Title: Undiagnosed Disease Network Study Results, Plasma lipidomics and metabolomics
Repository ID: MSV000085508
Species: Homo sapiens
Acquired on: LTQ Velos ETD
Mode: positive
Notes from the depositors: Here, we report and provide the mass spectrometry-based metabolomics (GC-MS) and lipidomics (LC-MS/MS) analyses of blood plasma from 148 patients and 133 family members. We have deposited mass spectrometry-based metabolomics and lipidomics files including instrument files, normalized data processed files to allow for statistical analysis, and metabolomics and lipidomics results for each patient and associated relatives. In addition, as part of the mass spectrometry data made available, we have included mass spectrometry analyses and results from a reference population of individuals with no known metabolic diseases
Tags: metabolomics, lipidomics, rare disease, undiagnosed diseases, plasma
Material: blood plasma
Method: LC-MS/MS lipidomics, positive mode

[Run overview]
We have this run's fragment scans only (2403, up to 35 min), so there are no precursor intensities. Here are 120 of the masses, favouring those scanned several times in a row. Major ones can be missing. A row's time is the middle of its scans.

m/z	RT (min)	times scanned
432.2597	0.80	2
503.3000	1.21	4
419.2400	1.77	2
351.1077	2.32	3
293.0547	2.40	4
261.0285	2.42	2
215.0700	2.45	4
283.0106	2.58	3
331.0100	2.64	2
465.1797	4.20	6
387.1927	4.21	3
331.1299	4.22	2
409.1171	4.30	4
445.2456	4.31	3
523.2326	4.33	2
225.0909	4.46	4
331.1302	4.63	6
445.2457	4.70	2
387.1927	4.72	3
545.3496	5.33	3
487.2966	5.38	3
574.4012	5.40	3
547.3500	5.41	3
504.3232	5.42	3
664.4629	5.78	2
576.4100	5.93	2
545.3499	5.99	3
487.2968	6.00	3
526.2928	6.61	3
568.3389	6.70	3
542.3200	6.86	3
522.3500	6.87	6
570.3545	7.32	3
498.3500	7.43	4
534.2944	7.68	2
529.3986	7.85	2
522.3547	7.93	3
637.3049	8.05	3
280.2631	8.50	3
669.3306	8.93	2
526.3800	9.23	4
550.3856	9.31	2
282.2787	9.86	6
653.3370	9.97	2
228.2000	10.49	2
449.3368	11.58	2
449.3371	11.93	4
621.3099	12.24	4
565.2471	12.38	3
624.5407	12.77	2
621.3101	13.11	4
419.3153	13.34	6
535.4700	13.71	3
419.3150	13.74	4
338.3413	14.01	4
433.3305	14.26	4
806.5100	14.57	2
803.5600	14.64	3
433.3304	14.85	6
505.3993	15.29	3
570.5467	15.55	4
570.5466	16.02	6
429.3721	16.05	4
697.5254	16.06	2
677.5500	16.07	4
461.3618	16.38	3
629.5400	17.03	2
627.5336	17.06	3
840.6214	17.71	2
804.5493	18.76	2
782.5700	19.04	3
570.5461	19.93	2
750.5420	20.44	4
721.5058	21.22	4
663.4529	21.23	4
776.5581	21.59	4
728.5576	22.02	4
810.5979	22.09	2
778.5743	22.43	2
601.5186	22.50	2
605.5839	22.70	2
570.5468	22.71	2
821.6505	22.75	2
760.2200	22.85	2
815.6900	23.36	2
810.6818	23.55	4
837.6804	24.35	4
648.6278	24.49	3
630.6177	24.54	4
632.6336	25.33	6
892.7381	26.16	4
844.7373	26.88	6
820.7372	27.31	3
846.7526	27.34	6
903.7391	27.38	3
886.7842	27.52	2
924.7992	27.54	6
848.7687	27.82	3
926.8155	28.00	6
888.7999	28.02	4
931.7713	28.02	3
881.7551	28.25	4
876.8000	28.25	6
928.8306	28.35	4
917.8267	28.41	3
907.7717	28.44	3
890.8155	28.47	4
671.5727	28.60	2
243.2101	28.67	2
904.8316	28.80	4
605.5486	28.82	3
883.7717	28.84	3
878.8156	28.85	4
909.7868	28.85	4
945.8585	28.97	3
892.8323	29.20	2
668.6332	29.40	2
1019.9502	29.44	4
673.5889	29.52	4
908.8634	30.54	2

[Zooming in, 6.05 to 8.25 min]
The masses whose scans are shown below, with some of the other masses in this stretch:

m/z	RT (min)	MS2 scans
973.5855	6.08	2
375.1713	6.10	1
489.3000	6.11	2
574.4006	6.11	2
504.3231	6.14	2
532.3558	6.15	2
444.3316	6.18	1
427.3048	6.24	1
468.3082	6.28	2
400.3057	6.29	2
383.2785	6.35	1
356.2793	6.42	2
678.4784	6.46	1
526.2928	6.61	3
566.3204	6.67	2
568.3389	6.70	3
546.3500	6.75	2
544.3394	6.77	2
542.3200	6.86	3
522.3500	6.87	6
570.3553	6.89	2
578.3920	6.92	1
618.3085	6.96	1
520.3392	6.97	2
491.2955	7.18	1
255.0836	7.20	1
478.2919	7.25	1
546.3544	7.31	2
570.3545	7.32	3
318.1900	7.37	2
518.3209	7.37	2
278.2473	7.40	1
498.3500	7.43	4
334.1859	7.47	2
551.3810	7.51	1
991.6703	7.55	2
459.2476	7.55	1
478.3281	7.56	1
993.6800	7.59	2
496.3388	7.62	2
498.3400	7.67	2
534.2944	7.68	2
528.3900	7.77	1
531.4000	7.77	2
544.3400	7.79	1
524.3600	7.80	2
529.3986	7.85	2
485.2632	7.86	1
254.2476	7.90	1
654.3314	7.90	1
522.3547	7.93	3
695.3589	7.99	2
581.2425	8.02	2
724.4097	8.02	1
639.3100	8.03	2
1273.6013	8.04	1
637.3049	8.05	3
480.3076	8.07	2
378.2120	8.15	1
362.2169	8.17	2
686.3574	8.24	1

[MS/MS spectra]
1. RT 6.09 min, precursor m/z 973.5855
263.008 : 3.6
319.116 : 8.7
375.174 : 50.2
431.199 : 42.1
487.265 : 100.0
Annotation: Ion formula probably C58H87O8P2+. This scan alone may not settle the call.

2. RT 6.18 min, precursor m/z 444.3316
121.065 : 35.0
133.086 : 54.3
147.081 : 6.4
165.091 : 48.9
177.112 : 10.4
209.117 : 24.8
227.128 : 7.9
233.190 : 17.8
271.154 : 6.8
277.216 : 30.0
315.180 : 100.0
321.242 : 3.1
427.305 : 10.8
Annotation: [M+NH4]+ of C24H42O6, probably CC(C)(C)CC(C)(C)c1ccc(OCCOCCOCCOCCOCCO)cc1. Class: Benzene and substituted derivatives.
Fragment ions: 121.065 = C8H9O+; 147.081 = C10H11O+; 165.091 = C10H13O2+; 209.117 = C12H17O3+; 227.128 = C12H19O4+; 233.190 = C16H25O+ (*CCOc1ccc(C(C)(C)CC(C)(C)C)cc1); 271.154 = C14H23O5+; 315.180 = C16H27O6+ (*c1ccc(OCCOCCOCCOCCOCCO)cc1); 427.305 = C24H43O6+ (NH3 lost)
Candidates for C24H42O6 [M+NH4]+, with the chance of each: CC(C)(C)CC(C)(C)c1ccc(OCCOCCOCCOCCOCCO)cc1 (0.71); CCCCCC(C)(C)c1ccc(OCCOCCOCCOCCOCCO)cc1 (0.04); other (0.25)

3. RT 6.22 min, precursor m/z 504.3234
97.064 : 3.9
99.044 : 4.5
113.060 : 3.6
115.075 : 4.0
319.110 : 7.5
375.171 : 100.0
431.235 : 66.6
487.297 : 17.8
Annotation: Ion formula probably C29H47NO4P+.
Fragment ions: 319.110 = C17H20O4P+; 375.171 = C21H28O4P+; 431.235 = C25H36O4P+ (C4H11N lost); 487.297 = C29H44O4P+ (NH3 lost)
Candidates for C29H43O4P [M+NH4]+, with the chance of each: CC(C)(C)c1cc2c(c(C(C)(C)C)c1)OP(=O)(O)Oc1c(cc(C(C)(C)C)cc1C(C)(C)C)C2 (0.47); other (0.53)

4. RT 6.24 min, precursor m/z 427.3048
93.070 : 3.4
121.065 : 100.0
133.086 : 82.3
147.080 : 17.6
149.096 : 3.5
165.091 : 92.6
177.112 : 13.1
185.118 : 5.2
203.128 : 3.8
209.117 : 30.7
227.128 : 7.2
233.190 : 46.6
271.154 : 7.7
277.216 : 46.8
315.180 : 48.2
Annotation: Appears at about the same time as scan 2, and together they fit one molecule, C24H42O6, as [M+NH4]+ there and [M+H]+ here. [M+H]+ of C24H42O6; best candidate, uncertain: CC(C)(C)CC(C)(C)c1ccc(OCCOCCOCCOCCOCCO)cc1. Class: Benzene and substituted derivatives.
Fragment ions: 121.065 = C8H9O+; 147.080 = C10H11O+; 165.091 = C10H13O2+; 185.118 = C10H17O3+; 209.117 = C12H17O3+; 227.128 = C12H19O4+; 233.190 = C16H25O+; 271.154 = C14H23O5+; 277.216 = C18H29O2+; 315.180 = C16H27O6+
Candidates for C24H42O6 [M+H]+, with the chance of each: CC(C)(C)CC(C)(C)c1ccc(OCCOCCOCCOCCOCCO)cc1 (0.69); CCCCCC(C)(C)c1ccc(OCCOCCOCCOCCOCCO)cc1 (0.04); other (0.27)

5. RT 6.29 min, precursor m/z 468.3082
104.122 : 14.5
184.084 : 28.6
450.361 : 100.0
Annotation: The ion is C22H47NO7P+. This scan alone may not settle the call. Some main peaks are unassigned, so the spectrum may be mixed.

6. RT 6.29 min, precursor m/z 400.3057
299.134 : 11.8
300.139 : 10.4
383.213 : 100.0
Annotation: Ion formula probably C22H42NO5+. This scan alone may not settle the call. Some main peaks are unassigned, so the spectrum may be mixed.

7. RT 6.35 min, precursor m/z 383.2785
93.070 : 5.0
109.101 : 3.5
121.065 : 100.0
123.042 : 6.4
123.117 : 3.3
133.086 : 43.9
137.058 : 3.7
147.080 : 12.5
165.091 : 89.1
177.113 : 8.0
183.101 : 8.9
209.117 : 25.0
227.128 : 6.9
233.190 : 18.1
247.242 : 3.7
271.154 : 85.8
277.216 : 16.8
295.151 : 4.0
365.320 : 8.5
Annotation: [M+H]+ of C22H38O5, probably Triton X-45(n=4), CC(C)(C)CC(C)(C)c1ccc(OCCOCCOCCOCCO)cc1. Class: Benzene and substituted derivatives.
Fragment ions: 93.070 = C7H9+; 121.065 = C8H9O+; 147.080 = C10H11O+; 165.091 = C10H13O2+; 183.101 = C10H15O3+; 209.117 = C12H17O3+; 227.128 = C12H19O4+; 233.190 = C16H25O+ (*CCOc1ccc(C(C)(C)CC(C)(C)C)cc1); 271.154 = C14H23O5+ (*c1ccc(OCCOCCOCCOCCO)cc1); 277.216 = C18H29O2+ (*CCOCCOc1ccc(C(C)(C)CC(C)(C)C)cc1)
Candidates for C22H38O5 [M+H]+, with the chance of each: Triton X-45(n=4), CC(C)(C)CC(C)(C)c1ccc(OCCOCCOCCOCCO)cc1 (0.74); other (0.26)

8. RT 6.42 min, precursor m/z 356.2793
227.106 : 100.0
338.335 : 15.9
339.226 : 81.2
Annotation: The ion is C20H38NO4+. This scan alone may not settle the call. Some main peaks are unassigned, so the spectrum may be mixed.

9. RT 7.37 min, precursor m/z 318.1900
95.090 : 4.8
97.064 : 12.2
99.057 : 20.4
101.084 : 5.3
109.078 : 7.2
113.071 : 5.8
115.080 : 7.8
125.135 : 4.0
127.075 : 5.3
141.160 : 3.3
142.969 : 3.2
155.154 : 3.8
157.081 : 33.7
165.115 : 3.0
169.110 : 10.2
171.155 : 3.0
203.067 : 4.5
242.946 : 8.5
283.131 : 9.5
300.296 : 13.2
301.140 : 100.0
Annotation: The ion is C15H28NO6+. This scan alone may not settle the call. Some main peaks are unassigned, so the spectrum may be mixed.

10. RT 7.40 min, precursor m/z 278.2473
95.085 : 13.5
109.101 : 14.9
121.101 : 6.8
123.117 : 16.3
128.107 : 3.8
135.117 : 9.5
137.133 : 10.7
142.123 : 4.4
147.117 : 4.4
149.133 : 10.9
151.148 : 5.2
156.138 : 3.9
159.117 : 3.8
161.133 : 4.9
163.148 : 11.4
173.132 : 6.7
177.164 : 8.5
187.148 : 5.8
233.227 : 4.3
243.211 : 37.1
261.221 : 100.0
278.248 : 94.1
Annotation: The ion is C18H32NO+.
Fragment ions: 95.085 = C7H11+; 109.101 = C8H13+; 121.101 = C9H13+; 123.117 = C9H15+; 135.117 = C10H15+; 137.133 = C10H17+; 142.123 = C8H16NO+; 147.117 = C11H15+; 149.133 = C11H17+; 151.148 = C11H19+; 161.133 = C12H17+; 163.148 = C12H19+; 177.164 = C13H21+; 233.227 = C17H29+ (CH3NO lost); 243.211 = C18H27+ (H2O + NH3 lost); 261.221 = C18H29O+ (NH3 lost); 278.248 = precursor

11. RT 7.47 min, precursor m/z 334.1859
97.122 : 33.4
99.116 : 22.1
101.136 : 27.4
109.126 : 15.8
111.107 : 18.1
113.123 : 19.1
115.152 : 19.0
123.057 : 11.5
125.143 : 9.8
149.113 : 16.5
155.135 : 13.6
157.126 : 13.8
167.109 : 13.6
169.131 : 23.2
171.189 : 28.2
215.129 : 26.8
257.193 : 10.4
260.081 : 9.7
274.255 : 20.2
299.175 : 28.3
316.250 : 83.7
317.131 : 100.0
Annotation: The ion is C15H28NO7+. This scan alone may not settle the call.

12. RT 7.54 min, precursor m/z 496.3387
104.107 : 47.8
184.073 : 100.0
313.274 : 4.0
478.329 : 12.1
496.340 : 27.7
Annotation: lysophosphatidylcholine; LPC 16:0; C24H50NO7P; [M+H]+. The spectrum gives chain length, not branching or attachment site.
Fragment ions: 104.107 = C5H14NO+; 184.073 = C5H15NO4P+; 313.274 = C19H37O3+; 478.329 = C24H49NO6P+ (H2O lost); 496.340 = precursor

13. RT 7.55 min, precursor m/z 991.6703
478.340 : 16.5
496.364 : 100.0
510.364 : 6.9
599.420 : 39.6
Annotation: Comes out with scan 12, and the two masses fit one molecule, C24H50NO7P, as [M+H]+ there and [2M+H]+ here. So this ion is probably C48H101N2O14P2+.
Fragment ions: 496.364 = C28H50NO6+; 599.420 = C30H65O7P2+

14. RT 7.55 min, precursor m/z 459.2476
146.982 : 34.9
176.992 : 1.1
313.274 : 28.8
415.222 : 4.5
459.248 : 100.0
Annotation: Tentatively C=COP(=O)(O)OCC(O)COC(=O)CCCCCCCCCCCCCCC or a related isomer (C21H41O7P, [M+Na]+). Class: Glycerophospholipids.
Fragment ions: 146.982 = C2H5NaO4P+; 313.274 = C19H37O3+; 459.248 = precursor
Candidates for C21H41O7P [M+Na]+, with the chance of each: C=COP(=O)(O)OCC(O)COC(=O)CCCCCCCCCCCCCCC (0.25); CCCCCCCCCCCCCCCC(=O)OCC(O)COP1(=O)OCCO1 (in silico) (0.10); other (0.65)

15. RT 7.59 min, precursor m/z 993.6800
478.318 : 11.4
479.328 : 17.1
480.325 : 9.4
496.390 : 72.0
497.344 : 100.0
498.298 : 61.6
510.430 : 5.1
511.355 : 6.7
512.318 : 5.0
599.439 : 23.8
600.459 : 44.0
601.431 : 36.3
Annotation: Ion formula probably C48H101N2O14P2+. The selected precursor is its M+2 isotope peak.

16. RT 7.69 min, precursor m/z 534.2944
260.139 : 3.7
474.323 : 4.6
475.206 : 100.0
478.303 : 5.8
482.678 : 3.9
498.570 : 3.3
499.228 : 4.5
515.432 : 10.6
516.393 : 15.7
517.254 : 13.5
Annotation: Comes out with scan 12, and the two masses fit one molecule, C24H50NO7P, as [M+H]+ there and [M+K]+ here. That would make the ion C24H50KNO7P+.

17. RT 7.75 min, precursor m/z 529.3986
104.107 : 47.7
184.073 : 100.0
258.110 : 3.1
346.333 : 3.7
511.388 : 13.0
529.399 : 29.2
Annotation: Mass differences fit H2O to 511.388. Small ions: 104.107 C5H14NO+. Ranked ion formulas (unconfirmed): C25H58N2O7P+ 0.21.

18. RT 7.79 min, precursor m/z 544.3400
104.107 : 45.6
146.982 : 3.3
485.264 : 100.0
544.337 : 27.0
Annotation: Likely the lipid LPC 20:4 (C28H50NO7P, [M+H]+).
Fragment ions: 104.107 = C5H14NO+; 485.264 = C25H42O7P+ (C3H9N lost); 544.337 = precursor

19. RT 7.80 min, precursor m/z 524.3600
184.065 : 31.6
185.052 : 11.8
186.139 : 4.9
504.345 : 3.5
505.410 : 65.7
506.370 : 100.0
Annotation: Ion formula probably C26H53NO7P+. The selected precursor is its M+2 isotope peak.

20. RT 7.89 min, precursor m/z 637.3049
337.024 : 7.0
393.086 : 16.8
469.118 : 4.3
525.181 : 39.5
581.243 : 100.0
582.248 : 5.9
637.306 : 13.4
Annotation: Ion formula probably C33H51O8P2+. This ion alone may not settle the call.
Fragment ions: 337.024 = C11H15O8P2+; 393.086 = C15H23O8P2+; 469.118 = C21H27O8P2+; 525.181 = C25H35O8P2+; 581.243 = C29H43O8P2+ (C4H8 lost); 637.306 = precursor

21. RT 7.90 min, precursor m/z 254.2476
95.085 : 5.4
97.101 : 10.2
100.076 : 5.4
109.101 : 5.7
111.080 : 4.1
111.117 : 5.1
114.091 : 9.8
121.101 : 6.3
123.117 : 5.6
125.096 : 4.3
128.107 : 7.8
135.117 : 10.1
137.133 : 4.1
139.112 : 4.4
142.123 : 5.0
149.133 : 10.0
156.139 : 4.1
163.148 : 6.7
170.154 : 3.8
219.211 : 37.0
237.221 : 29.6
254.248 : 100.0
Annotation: Likely formula C16H31NO ([M+H]+, ion C16H32NO+). Class: Fatty Acyls.
Fragment ions: 95.085 = C7H11+; 97.101 = C7H13+; 100.076 = C5H10NO+; 109.101 = C8H13+; 111.080 = C7H11O+; 111.117 = C8H15+; 114.091 = C6H12NO+; 121.101 = C9H13+; 123.117 = C9H15+; 125.096 = C8H13O+; 128.107 = C7H14NO+; 135.117 = C10H15+; 137.133 = C10H17+; 139.112 = C9H15O+; 142.123 = C8H16NO+; 156.139 = C9H18NO+ (C7H14 lost); 170.154 = C10H20NO+ (C6H12 lost); 219.211 = C16H27+ (H2O + NH3 lost); 237.221 = C16H29O+ (NH3 lost); 254.248 = precursor

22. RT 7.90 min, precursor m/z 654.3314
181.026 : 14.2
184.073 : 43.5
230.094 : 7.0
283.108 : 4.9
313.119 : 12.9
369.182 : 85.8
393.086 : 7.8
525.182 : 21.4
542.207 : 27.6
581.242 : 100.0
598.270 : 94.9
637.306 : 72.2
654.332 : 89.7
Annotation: Ion formula probably C33H54NO8P2+. This scan alone may not settle the call.
Fragment ions: 181.026 = C5H10O5P+; 184.073 = C5H15NO4P+; 230.094 = C10H17NO3P+; 283.108 = C14H20O4P+; 313.119 = C15H22O5P+; 369.182 = C19H30O5P+; 393.086 = C15H23O8P2+; 525.182 = C25H35O8P2+; 542.207 = C25H38NO8P2+; 581.242 = C29H43O8P2+ (C4H11N lost); 598.270 = C29H46NO8P2+ (C4H8 lost); 637.306 = C33H51O8P2+ (NH3 lost); 654.332 = precursor

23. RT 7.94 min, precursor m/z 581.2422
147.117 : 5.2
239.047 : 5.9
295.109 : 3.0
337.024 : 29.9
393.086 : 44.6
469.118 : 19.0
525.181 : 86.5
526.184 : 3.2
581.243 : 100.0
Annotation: Mass differences fit C4H8 to 525.181. Small ions: 147.117 C11H15+.

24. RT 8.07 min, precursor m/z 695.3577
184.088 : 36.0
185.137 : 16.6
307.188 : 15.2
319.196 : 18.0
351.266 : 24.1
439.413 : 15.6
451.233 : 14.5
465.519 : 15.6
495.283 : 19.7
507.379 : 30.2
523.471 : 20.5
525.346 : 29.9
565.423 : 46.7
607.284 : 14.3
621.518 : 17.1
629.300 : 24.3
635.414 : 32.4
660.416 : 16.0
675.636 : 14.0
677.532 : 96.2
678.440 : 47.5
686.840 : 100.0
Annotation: Ion formula probably C35H57N2O8P2+. This ion alone may not settle the call.

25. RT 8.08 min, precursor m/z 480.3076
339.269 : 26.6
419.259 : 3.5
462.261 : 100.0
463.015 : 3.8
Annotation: The ion is C23H47NO7P+. This scan alone may not settle the call. Some main peaks are unassigned, so the spectrum may be mixed.

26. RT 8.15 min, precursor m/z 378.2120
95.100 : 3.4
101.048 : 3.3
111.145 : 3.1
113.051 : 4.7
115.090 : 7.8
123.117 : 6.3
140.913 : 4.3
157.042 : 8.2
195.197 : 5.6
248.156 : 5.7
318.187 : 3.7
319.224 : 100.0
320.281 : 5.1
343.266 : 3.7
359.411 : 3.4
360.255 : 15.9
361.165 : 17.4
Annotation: Ion formula probably C17H32NO8+. This scan alone may not settle the call. Some main peaks are unassigned, so the spectrum may be mixed.

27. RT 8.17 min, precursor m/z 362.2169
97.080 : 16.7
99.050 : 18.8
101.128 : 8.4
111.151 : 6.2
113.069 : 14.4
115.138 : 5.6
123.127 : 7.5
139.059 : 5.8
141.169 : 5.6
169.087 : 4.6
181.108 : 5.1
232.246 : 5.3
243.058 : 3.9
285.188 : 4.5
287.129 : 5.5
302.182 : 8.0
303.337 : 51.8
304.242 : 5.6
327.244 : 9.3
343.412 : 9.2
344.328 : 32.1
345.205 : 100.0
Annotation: The ion is C17H32NO7+. This scan alone may not settle the call.

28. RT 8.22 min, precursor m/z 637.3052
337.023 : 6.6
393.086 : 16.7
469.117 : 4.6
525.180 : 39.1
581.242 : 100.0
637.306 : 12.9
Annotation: Ion formula probably C33H51O8P2+. This ion alone may not settle the call.
Fragment ions: 337.023 = C11H15O8P2+; 393.086 = C15H23O8P2+; 469.117 = C21H27O8P2+; 525.180 = C25H35O8P2+; 581.242 = C29H43O8P2+ (C4H8 lost); 637.306 = precursor

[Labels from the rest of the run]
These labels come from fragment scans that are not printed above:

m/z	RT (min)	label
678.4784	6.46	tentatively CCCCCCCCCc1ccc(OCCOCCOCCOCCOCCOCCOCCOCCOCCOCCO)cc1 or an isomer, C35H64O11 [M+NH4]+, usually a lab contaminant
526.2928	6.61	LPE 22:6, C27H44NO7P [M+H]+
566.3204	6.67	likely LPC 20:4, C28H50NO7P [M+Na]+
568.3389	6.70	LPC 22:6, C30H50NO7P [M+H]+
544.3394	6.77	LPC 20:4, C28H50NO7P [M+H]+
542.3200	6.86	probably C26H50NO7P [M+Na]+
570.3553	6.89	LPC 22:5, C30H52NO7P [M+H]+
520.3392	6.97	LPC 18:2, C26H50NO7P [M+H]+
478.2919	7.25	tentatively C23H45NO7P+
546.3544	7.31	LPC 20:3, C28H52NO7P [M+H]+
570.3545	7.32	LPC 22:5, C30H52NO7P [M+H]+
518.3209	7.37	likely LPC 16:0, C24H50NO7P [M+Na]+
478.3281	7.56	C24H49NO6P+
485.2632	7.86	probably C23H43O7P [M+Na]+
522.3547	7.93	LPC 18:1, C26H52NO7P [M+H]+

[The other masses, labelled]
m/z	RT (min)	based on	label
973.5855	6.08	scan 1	tentatively C58H87O8P2+
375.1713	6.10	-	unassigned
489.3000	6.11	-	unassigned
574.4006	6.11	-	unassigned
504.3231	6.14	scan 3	tentatively C29H47NO4P+
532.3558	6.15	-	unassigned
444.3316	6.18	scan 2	likely CC(C)(C)CC(C)(C)c1ccc(OCCOCCOCCOCCOCCO)cc1, C24H42O6 [M+NH4]+, usually a lab contaminant
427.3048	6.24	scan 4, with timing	probably [M+H]+ of the molecule that gives 444.3316 (likely CC(C)(C)CC(C)(C)c1ccc(OCCOCCOCCOCCOCCO)cc1), usually a lab contaminant
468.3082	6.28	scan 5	probably C22H47NO7P+ (the spectrum may be mixed)
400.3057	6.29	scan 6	tentatively C22H42NO5+ (the spectrum may be mixed)
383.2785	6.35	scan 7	likely Triton X-45(n=4), C22H38O5 [M+H]+, usually a lab contaminant
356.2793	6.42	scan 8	probably C20H38NO4+ (the spectrum may be mixed)
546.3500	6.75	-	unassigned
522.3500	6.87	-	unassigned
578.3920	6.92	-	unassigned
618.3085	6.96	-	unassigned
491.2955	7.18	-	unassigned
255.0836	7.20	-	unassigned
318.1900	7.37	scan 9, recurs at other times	probably C15H28NO6+ (the spectrum may be mixed) (perhaps background, or a peak's tail)
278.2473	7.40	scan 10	C18H32NO+
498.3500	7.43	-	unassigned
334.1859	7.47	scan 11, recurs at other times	probably C15H28NO7+ (perhaps background, or a peak's tail)
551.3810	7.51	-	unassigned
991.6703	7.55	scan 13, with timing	probably [2M+H]+ of the molecule that gives 496.3388 (LPC 16:0)
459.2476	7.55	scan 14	tentatively C=COP(=O)(O)OCC(O)COC(=O)CCCCCCCCCCCCCCC or an isomer, C21H41O7P [M+Na]+
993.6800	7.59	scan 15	perhaps an isotope peak of C48H101N2O14P2+
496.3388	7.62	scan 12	LPC 16:0, C24H50NO7P [M+H]+
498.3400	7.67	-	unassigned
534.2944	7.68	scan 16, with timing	probably [M+K]+ of the molecule that gives 496.3388 (LPC 16:0)
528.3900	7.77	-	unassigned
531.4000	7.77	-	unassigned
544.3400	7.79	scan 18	likely LPC 20:4, C28H50NO7P [M+H]+
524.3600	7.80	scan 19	perhaps an isotope peak of C26H53NO7P+
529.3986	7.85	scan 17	unassigned
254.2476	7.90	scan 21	probably C16H31NO [M+H]+
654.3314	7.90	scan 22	tentatively C33H54NO8P2+
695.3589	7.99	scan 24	tentatively C35H57N2O8P2+
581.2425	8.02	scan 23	unassigned
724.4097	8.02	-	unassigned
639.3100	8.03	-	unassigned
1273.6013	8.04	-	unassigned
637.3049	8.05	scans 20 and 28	tentatively C33H51O8P2+
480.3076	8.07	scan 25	probably C23H47NO7P+ (the spectrum may be mixed)
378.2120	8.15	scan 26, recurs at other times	tentatively C17H32NO8+ (the spectrum may be mixed) (perhaps background, or a peak's tail)
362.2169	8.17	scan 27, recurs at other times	probably C17H32NO7+ (perhaps background, or a peak's tail)
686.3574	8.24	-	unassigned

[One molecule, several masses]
- At 6.18 min, 2 masses probably come from one molecule, likely CC(C)(C)CC(C)(C)c1ccc(OCCOCCOCCOCCOCCO)cc1 (C24H42O6), usually a lab contaminant: 444.3316 [M+NH4]+ and 427.3048 [M+H]+.
- At 7.62 min, 3 masses probably come from one molecule, LPC 16:0 (C24H50NO7P): 496.3388 [M+H]+, 534.2944 [M+K]+ and 991.6703 [2M+H]+.